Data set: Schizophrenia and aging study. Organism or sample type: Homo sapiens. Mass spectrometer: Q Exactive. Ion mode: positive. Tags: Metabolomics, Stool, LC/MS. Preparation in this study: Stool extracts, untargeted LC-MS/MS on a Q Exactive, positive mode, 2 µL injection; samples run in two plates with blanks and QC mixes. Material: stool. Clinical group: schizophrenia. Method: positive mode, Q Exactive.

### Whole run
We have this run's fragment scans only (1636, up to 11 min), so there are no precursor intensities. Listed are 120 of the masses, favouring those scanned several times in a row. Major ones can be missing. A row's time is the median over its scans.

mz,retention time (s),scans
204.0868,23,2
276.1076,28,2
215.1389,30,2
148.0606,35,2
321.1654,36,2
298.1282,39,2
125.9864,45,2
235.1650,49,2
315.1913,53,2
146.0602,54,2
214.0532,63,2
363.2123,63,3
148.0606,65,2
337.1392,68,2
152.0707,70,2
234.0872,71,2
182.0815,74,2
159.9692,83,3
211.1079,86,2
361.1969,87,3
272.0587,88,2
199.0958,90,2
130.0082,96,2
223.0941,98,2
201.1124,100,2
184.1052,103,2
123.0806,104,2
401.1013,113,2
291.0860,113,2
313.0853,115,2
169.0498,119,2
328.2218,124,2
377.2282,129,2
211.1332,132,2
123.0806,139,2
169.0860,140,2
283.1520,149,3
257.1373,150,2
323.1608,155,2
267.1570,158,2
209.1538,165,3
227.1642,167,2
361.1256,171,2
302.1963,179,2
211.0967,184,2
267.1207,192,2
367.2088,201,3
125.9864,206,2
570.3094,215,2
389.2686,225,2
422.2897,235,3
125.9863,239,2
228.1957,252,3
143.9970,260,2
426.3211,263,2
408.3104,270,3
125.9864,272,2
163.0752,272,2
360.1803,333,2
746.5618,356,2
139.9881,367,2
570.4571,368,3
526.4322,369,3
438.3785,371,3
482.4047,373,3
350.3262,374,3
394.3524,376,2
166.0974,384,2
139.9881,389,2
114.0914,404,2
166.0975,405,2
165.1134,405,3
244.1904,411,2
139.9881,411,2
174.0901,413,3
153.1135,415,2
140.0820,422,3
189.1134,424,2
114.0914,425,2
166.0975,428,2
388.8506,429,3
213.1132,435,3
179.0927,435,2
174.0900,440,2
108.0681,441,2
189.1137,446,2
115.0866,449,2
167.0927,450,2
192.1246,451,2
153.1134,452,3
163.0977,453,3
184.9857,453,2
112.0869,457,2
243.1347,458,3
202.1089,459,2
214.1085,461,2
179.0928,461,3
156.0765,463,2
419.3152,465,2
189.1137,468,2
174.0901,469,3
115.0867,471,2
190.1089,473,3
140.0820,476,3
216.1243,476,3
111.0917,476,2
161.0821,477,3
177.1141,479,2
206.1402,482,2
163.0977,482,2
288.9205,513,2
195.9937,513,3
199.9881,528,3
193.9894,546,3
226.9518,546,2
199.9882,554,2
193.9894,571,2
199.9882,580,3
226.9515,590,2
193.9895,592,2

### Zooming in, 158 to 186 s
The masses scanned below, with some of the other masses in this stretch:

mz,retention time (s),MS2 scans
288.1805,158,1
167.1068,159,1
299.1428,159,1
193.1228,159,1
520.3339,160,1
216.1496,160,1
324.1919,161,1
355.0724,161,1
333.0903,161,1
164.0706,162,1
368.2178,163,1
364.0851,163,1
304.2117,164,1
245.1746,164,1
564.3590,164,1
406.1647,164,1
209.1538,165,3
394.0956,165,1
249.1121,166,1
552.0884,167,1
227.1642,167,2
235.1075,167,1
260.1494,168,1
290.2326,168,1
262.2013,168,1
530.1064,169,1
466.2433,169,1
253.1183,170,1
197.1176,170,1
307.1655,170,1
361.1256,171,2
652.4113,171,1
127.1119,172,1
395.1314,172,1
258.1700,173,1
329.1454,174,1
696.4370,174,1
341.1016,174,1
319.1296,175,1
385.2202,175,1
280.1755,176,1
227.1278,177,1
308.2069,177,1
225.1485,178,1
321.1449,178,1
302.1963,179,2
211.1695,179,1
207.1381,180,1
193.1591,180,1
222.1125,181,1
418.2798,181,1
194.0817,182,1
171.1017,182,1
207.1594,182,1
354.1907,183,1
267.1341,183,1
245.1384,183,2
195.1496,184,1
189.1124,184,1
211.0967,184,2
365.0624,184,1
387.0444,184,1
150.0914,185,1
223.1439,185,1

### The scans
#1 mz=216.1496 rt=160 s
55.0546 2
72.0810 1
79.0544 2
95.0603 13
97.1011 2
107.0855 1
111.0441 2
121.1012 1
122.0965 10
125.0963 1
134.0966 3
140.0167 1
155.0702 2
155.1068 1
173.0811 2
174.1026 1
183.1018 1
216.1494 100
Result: Likely formula C13H17N3 ([M+H]+, ion C13H18N3+). Confidence 0.90.
Peaks: 216.1494 precursor; 174.1026 C10H12N3+ (loss of C3H6); 134.0966 C9H12N+ (loss of C4H6N2); 122.0965 C8H12N+ (loss of C5H6N2); 121.1012 C9H13+ (loss of C4H5N3); 107.0855 C8H11+; 97.1011 C7H13+; 95.0603 C5H7N2+; 79.0544 C6H7+; 72.0810 C4H10N+; 55.0546 C4H7+

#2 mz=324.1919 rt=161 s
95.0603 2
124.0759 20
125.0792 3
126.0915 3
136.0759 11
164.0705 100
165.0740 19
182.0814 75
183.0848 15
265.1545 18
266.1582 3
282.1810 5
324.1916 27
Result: Best ion formula, uncertain: C16H26N3O4+. Confidence 0.76.
Peaks: 324.1916 precursor; 282.1810 C14H24N3O3+ (loss of C2H2O); 265.1545 C14H21N2O3+ (loss of C2H5NO); 182.0814 C9H12NO3+; 164.0705 C9H10NO2+; 136.0759 C8H10NO+; 124.0759 C7H10NO+

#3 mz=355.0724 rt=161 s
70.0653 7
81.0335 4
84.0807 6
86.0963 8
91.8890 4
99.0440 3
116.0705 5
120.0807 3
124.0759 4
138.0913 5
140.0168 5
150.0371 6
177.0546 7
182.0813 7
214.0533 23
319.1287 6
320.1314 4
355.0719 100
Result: Likely formula C16H16N2O4S ([M+Na]+, ion C16H16N2NaO4S+). Another ion of the same compound would help confirm this. Confidence 0.93.
Peaks: 355.0719 precursor; 214.0533 C9H12NO3S+; 182.0813 C9H12NO3+; 177.0546 C10H9O3+; 150.0371 C8H8NS+; 140.0168 C6H6NOS+; 138.0913 C8H12NO+; 124.0759 C7H10NO+; 120.0807 C8H10N+; 116.0705 C5H10NO2+; 99.0440 C5H7O2+; 84.0807 C5H10N+; 81.0335 C5H5O+; 70.0653 C4H8N+

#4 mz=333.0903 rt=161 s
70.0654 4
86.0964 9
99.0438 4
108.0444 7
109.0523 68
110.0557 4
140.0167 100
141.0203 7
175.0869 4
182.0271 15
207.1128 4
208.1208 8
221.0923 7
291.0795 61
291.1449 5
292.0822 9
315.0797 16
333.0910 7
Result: Elutes with scan 3, and the two masses fit one molecule, C16H16N2O4S, as [M+Na]+ there and [M+H]+ here. The ion is then C16H17N2O4S+.
Peaks: 333.0910 precursor; 315.0797 C16H15N2O3S+ (loss of H2O); 291.0795 C14H15N2O3S+ (loss of C2H2O); 221.0923 C11H13N2O3+; 182.0271 C8H8NO2S+; 140.0167 C6H6NOS+; 109.0523 C6H7NO+•; 108.0444 C6H6NO+

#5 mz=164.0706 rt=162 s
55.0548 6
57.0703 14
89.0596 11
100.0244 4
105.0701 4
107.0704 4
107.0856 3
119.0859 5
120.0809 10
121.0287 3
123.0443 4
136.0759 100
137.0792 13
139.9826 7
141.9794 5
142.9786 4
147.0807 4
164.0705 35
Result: Ion formula C9H10NO2+; adduct and structure open. Confidence 1.00.
Peaks: 164.0705 precursor; 136.0759 C8H10NO+ (loss of CO); 120.0809 C8H10N+ (loss of CO2); 105.0701 C8H9+ (loss of CHNO2); 55.0548 C4H7+
Possible structures for C9H11NO3 [M+H-H2O]+ (probability): Tyrosine, NC(Cc1ccc(O)cc1)C(=O)O 0.15; something else 0.85

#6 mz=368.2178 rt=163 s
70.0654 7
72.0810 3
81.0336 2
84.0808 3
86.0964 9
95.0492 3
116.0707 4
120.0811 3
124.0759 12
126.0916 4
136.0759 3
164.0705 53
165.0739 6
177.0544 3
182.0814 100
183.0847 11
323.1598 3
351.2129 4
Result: Best ion formula, uncertain: C18H30N3O5+. Another ion of the same compound would help confirm this. Confidence 0.72.
Peaks: 182.0814 C9H12NO3+; 164.0705 C9H10NO2+; 126.0916 C7H12NO+; 124.0759 C7H10NO+; 86.0964 C5H12N+; 70.0654 C4H8N+

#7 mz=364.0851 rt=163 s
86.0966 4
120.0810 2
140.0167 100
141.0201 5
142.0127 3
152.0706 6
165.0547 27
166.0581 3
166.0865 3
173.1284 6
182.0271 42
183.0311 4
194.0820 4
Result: Likely formula C17H17NO6S ([M+H]+, ion C17H18NO6S+). Confidence 0.97.
Peaks: 194.0820 C10H12NO3+; 182.0271 C8H8NO2S+; 165.0547 C9H9O3+; 152.0706 C8H10NO2+; 140.0167 C6H6NOS+; 86.0966 C5H12N+

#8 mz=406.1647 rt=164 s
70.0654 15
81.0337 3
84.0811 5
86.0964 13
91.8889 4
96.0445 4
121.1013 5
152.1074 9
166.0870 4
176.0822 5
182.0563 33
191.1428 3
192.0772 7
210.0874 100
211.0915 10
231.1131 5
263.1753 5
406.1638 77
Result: By mass alone: 152.1074 C9H14NO+, 86.0964 C5H12N+, 70.0654 C4H8N+. Candidate ion formulas, none certain: C16H28N3O7S+, score 0.08.

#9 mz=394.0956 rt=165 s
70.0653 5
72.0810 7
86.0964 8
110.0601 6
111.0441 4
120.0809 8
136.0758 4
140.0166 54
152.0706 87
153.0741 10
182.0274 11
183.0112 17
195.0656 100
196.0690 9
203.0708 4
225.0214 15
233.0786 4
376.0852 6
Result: Best ion formula, uncertain: C18H20NO7S+. Confidence 0.53.
Peaks: 376.0852 C18H18NO6S+ (loss of H2O); 225.0214 C10H9O4S+; 195.0656 C10H11O4+; 183.0112 C8H7O3S+; 182.0274 C8H8NO2S+; 152.0706 C8H10NO2+; 140.0166 C6H6NOS+; 120.0809 C8H10N+; 110.0601 C6H8NO+; 86.0964 C5H12N+; 72.0810 C4H10N+; 70.0653 C4H8N+

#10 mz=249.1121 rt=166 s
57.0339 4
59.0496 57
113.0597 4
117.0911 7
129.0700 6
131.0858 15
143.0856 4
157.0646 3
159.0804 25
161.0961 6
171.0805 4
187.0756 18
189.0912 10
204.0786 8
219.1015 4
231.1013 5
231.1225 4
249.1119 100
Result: Ion formula C14H17O4+; adduct and structure open. Confidence 1.00.
Peaks: 249.1119 precursor; 231.1013 C14H15O3+ (loss of H2O); 219.1015 C13H15O3+ (loss of CH2O); 204.0786 C12H12O3+•; 189.0912 C12H13O2+ (loss of C2H4O2); 187.0756 C12H11O2+ (loss of C2H6O2); 171.0805 C12H11O+ (loss of C2H6O3); 161.0961 C11H13O+ (loss of C3H4O3); 159.0804 C11H11O+ (loss of C3H6O3); 157.0646 C11H9O+ (loss of C3H8O3); 143.0856 C11H11+; 131.0858 C10H11+; 129.0700 C10H9+; 117.0911 C6H13O2+; 113.0597 C6H9O2+; 59.0496 C3H7O+; 57.0339 C3H5O+

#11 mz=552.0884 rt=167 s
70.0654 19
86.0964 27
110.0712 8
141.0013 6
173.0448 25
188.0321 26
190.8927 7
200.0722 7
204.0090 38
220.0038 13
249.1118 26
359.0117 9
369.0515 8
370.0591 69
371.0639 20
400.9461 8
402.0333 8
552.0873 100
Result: By mass alone: 110.0712 C5H8N3+, 86.0964 C5H12N+, 70.0654 C4H8N+.

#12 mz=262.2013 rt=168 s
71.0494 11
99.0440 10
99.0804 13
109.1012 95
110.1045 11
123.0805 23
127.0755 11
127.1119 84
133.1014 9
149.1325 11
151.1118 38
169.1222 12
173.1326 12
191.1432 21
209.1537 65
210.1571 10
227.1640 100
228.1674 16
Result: Likely formula C13H24O4 ([M+NH4]+, ion C13H28NO4+). Confidence 0.99.
Peaks: 227.1640 C13H23O3+ (loss of H2O + NH3); 209.1537 C13H21O2+ (loss of 2 H2O + NH3); 191.1432 C13H19O+; 173.1326 C13H17+; 169.1222 C10H17O2+; 151.1118 C10H15O+; 149.1325 C11H17+; 133.1014 C10H13+; 127.1119 C8H15O+; 127.0755 C7H11O2+; 123.0805 C8H11O+; 109.1012 C8H13+; 99.0804 C6H11O+; 99.0440 C5H7O2+; 71.0494 C4H7O+
Possible structures for C13H24O4 [M+NH4]+ (probability): CC(=O)CCC(O)C1(C)CCC(C(C)(C)O)O1 0.11; something else 0.89

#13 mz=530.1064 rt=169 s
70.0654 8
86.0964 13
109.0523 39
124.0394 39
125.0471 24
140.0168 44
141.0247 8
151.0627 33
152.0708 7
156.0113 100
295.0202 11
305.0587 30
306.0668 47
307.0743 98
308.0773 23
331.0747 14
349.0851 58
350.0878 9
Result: By mass alone: 152.0708 C8H10NO2+, 124.0394 C6H6NO2+, 86.0964 C5H12N+, 70.0654 C4H8N+.

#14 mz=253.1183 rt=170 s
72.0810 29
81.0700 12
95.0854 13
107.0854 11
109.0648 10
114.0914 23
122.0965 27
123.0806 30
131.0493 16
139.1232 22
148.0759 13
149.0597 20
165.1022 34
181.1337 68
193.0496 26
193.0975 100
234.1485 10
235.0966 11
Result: Likely formula C12H16N2O4 ([M+H]+, ion C12H17N2O4+). Confidence 0.92.
Peaks: 193.0975 C10H13N2O2+ (loss of C2H4O2); 193.0496 C10H9O4+ (loss of C2H8N2); 181.1337 C10H17N2O+ (loss of C2O3); 165.1022 C9H13N2O+ (loss of C3H4O3); 149.0597 C9H9O2+; 148.0759 C9H10NO+; 139.1232 C8H15N2+; 131.0493 C9H7O+; 123.0806 C8H11O+; 122.0965 C8H12N+; 114.0914 C6H12NO+; 109.0648 C7H9O+; 107.0854 C8H11+; 95.0854 C7H11+; 81.0700 C6H9+; 72.0810 C4H10N+
Possible structures for C12H16N2O4 [M+H]+ (probability): CC(=O)NCCCCn1c(C=O)ccc1C(=O)O (in silico) 0.22; something else 0.78

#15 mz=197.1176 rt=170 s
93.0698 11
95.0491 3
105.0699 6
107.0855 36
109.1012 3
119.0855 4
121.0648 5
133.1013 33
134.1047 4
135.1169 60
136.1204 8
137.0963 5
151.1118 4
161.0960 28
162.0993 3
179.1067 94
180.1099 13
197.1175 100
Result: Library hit: Loliolide; C11H16O3; [M+H]+; CC1(C)CC(O)CC2(C)OC(=O)C=C12.
Peaks: 197.1175 precursor; 179.1067 C11H15O2+ (loss of H2O); 161.0960 C11H13O+ (loss of 2 H2O); 151.1118 C10H15O+ (loss of CH2O2); 137.0963 C9H13O+ (loss of C2H4O2); 135.1169 C10H15+ (loss of CH2O3); 133.1013 C10H13+ (loss of CH2O2 + H2O); 121.0648 C8H9O+ (loss of C3H8O2); 119.0855 C9H11+ (loss of C2H6O3); 109.1012 C8H13+ (loss of C3H4O3); 107.0855 C8H11+ (loss of C3H6O3); 105.0699 C8H9+ (loss of C3H8O3); 95.0491 C6H7O+; 93.0698 C7H9+

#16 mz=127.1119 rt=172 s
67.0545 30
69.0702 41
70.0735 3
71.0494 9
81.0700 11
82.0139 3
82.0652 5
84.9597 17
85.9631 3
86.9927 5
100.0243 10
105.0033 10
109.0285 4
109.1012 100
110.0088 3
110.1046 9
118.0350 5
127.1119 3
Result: Ion formula C8H15O+; adduct and structure open. Confidence 1.00.
Peaks: 127.1119 precursor; 109.1012 C8H13+ (loss of H2O); 81.0700 C6H9+ (loss of C2H6O); 71.0494 C4H7O+ (loss of C4H8); 69.0702 C5H9+ (loss of C3H6O); 67.0545 C5H7+ (loss of C3H8O)
Possible structures for C8H14O [M+H]+ (probability): sulcatone, CC(=O)CCC=C(C)C 0.17; 5-Octen-2-one, CCC=CCCC(C)=O 0.05; 5-Methyl-5-hepten-2-one, CC=C(C)CCC(C)=O 0.05; something else 0.73

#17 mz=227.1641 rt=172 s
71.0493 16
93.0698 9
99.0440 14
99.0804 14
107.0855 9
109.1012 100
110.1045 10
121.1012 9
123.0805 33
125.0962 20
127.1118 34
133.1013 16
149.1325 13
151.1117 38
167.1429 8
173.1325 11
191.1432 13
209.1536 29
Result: Elutes with scan 12, and together they fit one molecule, C13H24O4, as [M+NH4]+ there and [M+H-H2O]+ here. That would make the ion C13H23O3+.
Peaks: 209.1536 C13H21O2+ (loss of H2O); 191.1432 C13H19O+ (loss of 2 H2O); 173.1325 C13H17+ (loss of 3 H2O); 167.1429 C11H19O+ (loss of C2H4O2); 151.1117 C10H15O+ (loss of C3H8O2); 149.1325 C11H17+ (loss of C2H6O3); 133.1013 C10H13+; 127.1118 C8H15O+; 125.0962 C8H13O+; 123.0805 C8H11O+; 121.1012 C9H13+; 109.1012 C8H13+; 107.0855 C8H11+; 99.0804 C6H11O+; 99.0440 C5H7O2+; 93.0698 C7H9+; 71.0493 C4H7O+

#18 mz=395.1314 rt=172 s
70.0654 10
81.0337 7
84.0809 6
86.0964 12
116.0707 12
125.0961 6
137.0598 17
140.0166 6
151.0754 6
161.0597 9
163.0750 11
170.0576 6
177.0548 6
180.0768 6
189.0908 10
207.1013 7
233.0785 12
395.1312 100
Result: Mass differences fit C6H10O5 to 233.0785. By mass alone: 125.0961 C8H13O+, 116.0707 C5H10NO2+, 86.0964 C5H12N+, 84.0809 C5H10N+, 81.0337 C5H5O+, 70.0654 C4H8N+.

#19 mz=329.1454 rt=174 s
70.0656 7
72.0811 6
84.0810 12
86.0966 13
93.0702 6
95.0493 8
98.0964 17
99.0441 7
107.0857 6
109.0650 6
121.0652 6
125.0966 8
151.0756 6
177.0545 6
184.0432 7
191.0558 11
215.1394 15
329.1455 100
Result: By mass alone: 125.0966 C8H13O+, 121.0652 C8H9O+, 109.0650 C7H9O+, 107.0857 C8H11+, 99.0441 C5H7O2+, 98.0964 C6H12N+, 95.0493 C6H7O+, 93.0702 C7H9+, 86.0966 C5H12N+, 84.0810 C5H10N+, 72.0811 C4H10N+, 70.0656 C4H8N+. Candidate ion formulas, none certain: C13H21N4O6+, score 0.35.

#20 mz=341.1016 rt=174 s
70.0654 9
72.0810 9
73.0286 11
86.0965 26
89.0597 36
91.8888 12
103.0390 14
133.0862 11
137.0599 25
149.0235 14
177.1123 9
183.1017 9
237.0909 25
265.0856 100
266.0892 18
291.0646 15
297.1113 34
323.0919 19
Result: Mass differences fit H2O to 323.0919, CO2 to 297.1113. By mass alone: 133.0862 C6H13O3+, 103.0390 C4H7O3+, 89.0597 C4H9O2+, 86.0965 C5H12N+, 73.0286 C3H5O2+, 72.0810 C4H10N+, 70.0654 C4H8N+.

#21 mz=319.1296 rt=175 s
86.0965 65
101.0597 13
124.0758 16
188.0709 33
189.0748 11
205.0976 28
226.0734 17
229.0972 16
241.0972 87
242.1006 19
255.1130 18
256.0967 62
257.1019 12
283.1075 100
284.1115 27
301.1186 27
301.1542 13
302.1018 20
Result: Likely formula C16H18N2O5 ([M+H]+, ion C16H19N2O5+). Confidence 0.89.
Peaks: 302.1018 C16H16NO5+ (loss of NH3); 301.1186 C16H17N2O4+ (loss of H2O); 283.1075 C16H15N2O3+ (loss of 2 H2O); 256.0967 C15H14NO3+ (loss of CH5NO2); 255.1130 C15H15N2O2+ (loss of CH2O2 + H2O); 241.0972 C14H13N2O2+ (loss of C2H6O3); 229.0972 C13H13N2O2+ (loss of C3H6O3); 226.0734 C13H10N2O2+•; 205.0976 C11H13N2O2+; 188.0709 C11H10NO2+; 124.0758 C7H10NO+; 101.0597 C5H9O2+; 86.0965 C5H12N+

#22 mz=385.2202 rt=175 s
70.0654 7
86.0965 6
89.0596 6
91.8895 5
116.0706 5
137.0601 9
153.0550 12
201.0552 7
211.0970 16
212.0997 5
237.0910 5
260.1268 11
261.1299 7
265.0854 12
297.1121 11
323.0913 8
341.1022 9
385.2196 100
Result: By mass alone: 153.0550 C8H9O3+, 137.0601 C8H9O2+, 116.0706 C5H10NO2+, 89.0596 C4H9O2+, 86.0965 C5H12N+, 70.0654 C4H8N+.

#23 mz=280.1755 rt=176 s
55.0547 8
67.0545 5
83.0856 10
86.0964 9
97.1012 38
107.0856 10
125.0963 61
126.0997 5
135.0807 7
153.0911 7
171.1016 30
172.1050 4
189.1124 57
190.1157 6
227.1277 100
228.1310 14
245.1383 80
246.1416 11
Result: Ion formula C12H26NO6+; adduct and structure open. Confidence 1.00.
Peaks: 245.1383 C12H21O5+ (loss of H2O + NH3); 227.1277 C12H19O4+ (loss of 2 H2O + NH3); 189.1124 C9H17O4+ (loss of C3H9NO2); 171.1016 C9H15O3+; 153.0911 C9H13O2+; 135.0807 C9H11O+; 125.0963 C8H13O+; 107.0856 C8H11+; 97.1012 C7H13+; 83.0856 C6H11+; 67.0545 C5H7+; 55.0547 C4H7+

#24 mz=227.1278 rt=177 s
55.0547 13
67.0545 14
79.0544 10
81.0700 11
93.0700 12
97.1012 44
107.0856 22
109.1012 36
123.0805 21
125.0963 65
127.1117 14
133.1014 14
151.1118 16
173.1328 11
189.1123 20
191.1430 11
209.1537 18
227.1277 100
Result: Likely formula C12H18O4 ([M+H]+, ion C12H19O4+). Confidence 0.74.
Peaks: 227.1277 precursor; 189.1123 C9H17O4+ (loss of C3H2); 151.1118 C10H15O+ (loss of C2H4O3); 133.1014 C10H13+ (loss of C2H6O4); 127.1117 C8H15O+; 125.0963 C8H13O+; 123.0805 C8H11O+; 109.1012 C8H13+; 107.0856 C8H11+; 97.1012 C7H13+; 93.0700 C7H9+; 81.0700 C6H9+; 79.0544 C6H7+; 67.0545 C5H7+; 55.0547 C4H7+

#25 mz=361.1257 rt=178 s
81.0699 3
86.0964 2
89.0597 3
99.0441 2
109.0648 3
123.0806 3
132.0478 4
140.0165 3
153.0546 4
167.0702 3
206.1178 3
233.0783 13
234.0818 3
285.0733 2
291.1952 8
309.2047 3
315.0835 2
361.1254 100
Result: Mass differences fit C2H6O to 315.0835. By mass alone: 153.0546 C8H9O3+, 123.0806 C8H11O+, 109.0648 C7H9O+, 99.0441 C5H7O2+, 89.0597 C4H9O2+, 86.0964 C5H12N+, 81.0699 C6H9+.

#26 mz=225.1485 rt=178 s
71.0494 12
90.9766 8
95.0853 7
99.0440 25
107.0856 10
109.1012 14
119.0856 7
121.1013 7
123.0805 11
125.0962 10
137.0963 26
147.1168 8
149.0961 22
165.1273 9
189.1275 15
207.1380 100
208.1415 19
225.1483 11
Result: Ion formula C13H21O3+; adduct and structure open. Confidence 1.00.
Peaks: 225.1483 precursor; 207.1380 C13H19O2+ (loss of H2O); 189.1275 C13H17O+ (loss of 2 H2O); 165.1273 C11H17O+ (loss of C2H4O2); 149.0961 C10H13O+ (loss of C3H8O2); 147.1168 C11H15+ (loss of C2H6O3); 137.0963 C9H13O+ (loss of C4H8O2); 125.0962 C8H13O+; 123.0805 C8H11O+; 121.1013 C9H13+; 119.0856 C9H11+; 109.1012 C8H13+; 107.0856 C8H11+; 99.0440 C5H7O2+; 95.0853 C7H11+; 71.0494 C4H7O+

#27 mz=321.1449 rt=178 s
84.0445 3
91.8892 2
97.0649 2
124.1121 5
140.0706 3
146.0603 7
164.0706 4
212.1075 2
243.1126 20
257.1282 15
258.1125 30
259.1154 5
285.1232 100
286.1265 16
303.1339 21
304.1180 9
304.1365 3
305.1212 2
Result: Likely formula C16H20N2O5 ([M+H]+, ion C16H21N2O5+). Confidence 0.89.
Peaks: 304.1180 C16H18NO5+ (loss of NH3); 303.1339 C16H19N2O4+ (loss of H2O); 285.1232 C16H17N2O3+ (loss of 2 H2O); 258.1125 C15H16NO3+ (loss of CH5NO2); 257.1282 C15H17N2O2+ (loss of CH2O2 + H2O); 243.1126 C14H15N2O2+ (loss of C2H6O3); 164.0706 C9H10NO2+; 146.0603 C9H8NO+; 124.1121 C8H14N+

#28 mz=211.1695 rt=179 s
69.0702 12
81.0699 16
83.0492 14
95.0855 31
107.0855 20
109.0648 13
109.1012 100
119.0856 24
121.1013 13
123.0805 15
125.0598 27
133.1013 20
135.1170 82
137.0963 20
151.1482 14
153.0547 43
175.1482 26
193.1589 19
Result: Likely formula C13H22O2 ([M+H]+, ion C13H23O2+). Confidence 0.82.
Peaks: 193.1589 C13H21O+ (loss of H2O); 175.1482 C13H19+ (loss of 2 H2O); 151.1482 C11H19+ (loss of C2H4O2); 137.0963 C9H13O+ (loss of C4H10O); 135.1170 C10H15+ (loss of C3H8O2); 133.1013 C10H13+; 125.0598 C7H9O2+ (loss of C6H14); 123.0805 C8H11O+ (loss of C5H12O); 121.1013 C9H13+ (loss of C4H10O2); 109.1012 C8H13+; 109.0648 C7H9O+; 107.0855 C8H11+; 95.0855 C7H11+; 83.0492 C5H7O+; 81.0699 C6H9+; 69.0702 C5H9+

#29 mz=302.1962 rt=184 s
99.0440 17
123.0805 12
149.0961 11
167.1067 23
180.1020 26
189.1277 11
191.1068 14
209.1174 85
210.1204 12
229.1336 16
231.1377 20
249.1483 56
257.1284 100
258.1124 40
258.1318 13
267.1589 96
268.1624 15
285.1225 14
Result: Likely formula C15H24O5 ([M+NH4]+, ion C15H28NO5+). Confidence 0.97.
Peaks: 267.1589 C15H23O4+ (loss of H2O + NH3); 249.1483 C15H21O3+ (loss of 2 H2O + NH3); 231.1377 C15H19O2+; 209.1174 C12H17O3+; 191.1068 C12H15O2+; 189.1277 C13H17O+; 167.1067 C10H15O2+; 149.0961 C10H13O+; 123.0805 C8H11O+; 99.0440 C5H7O2+

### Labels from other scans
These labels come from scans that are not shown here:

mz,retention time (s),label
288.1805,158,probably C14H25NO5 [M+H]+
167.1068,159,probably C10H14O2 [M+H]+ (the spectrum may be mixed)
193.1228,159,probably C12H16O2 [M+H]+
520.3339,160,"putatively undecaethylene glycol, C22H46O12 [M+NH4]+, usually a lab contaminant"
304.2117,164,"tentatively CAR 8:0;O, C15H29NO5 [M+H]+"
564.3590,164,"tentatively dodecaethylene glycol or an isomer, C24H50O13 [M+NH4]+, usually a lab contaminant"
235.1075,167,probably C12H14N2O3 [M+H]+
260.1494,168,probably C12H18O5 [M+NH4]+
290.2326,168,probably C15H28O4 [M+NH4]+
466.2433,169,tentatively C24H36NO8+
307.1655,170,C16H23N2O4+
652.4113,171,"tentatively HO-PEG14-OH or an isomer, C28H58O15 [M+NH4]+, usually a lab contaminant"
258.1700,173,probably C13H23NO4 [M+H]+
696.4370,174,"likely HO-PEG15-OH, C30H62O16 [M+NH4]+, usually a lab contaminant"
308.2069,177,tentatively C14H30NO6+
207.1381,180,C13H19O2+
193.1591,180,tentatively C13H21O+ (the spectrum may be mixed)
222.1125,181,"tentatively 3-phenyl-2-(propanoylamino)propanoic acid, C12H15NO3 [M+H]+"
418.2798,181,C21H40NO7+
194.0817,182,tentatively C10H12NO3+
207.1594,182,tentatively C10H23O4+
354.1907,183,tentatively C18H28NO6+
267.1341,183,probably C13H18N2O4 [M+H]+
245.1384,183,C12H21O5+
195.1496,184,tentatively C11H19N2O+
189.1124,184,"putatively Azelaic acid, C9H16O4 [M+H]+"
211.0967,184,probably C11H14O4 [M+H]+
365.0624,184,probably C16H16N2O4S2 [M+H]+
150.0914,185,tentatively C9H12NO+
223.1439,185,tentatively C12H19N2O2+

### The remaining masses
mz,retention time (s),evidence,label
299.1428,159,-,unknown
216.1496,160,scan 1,probably C13H17N3 [M+H]+
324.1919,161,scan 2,tentatively C16H26N3O4+
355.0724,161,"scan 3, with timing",probably [M+Na]+ of the molecule that gives 333.0903 (C16H16N2O4S)
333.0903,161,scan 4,probably C16H16N2O4S [M+H]+
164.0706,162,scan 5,C9H10NO2+
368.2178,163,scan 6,tentatively C18H30N3O5+
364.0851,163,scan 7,probably C17H17NO6S [M+H]+
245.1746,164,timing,probably [M+H]+ of the molecule that gives 262.2013 (C13H24O4)
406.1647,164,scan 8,unknown
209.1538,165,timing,probably [M+H-2H2O]+ of the molecule that gives 262.2013 (C13H24O4)
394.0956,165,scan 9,tentatively C18H20NO7S+
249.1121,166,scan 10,C14H17O4+
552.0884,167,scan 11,unknown
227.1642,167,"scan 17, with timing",probably [M+H-H2O]+ of the molecule that gives 262.2013 (C13H24O4)
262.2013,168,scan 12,probably C13H24O4 [M+NH4]+
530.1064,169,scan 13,unknown
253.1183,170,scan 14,probably C12H16N2O4 [M+H]+
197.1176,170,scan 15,"putatively Loliolide, C11H16O3 [M+H]+"
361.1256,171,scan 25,unknown
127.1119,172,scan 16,C8H15O+
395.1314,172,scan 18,unknown
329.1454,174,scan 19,unknown
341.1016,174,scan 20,unknown
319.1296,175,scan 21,probably C16H18N2O5 [M+H]+
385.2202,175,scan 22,unknown
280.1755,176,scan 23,C12H26NO6+
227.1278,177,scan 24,probably C12H18O4 [M+H]+
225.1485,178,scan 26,C13H21O3+
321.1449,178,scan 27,probably C16H20N2O5 [M+H]+
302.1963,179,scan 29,probably C15H24O5 [M+NH4]+
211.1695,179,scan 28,probably C13H22O2 [M+H]+
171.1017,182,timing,probably [M+H-H2O]+ of the molecule that gives 189.1124 (putatively Azelaic acid)
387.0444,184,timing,probably [M+Na]+ of the molecule that gives 365.0624 (C16H16N2O4S2)

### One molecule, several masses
- At 161 s, 2 masses probably come from one molecule, C16H16N2O4S: 333.0903 [M+H]+ and 355.0724 [M+Na]+.
- At 168 s, 4 masses probably come from one molecule, C13H24O4: 262.2013 [M+NH4]+, 245.1746 [M+H]+, 227.1642 [M+H-H2O]+ and 209.1538 [M+H-2H2O]+.
- At 184 s, 2 masses probably come from one molecule, putatively Azelaic acid (C9H16O4): 189.1124 [M+H]+ and 171.1017 [M+H-H2O]+.
- At 184 s, 2 masses probably come from one molecule, C16H16N2O4S2: 365.0624 [M+H]+ and 387.0444 [M+Na]+.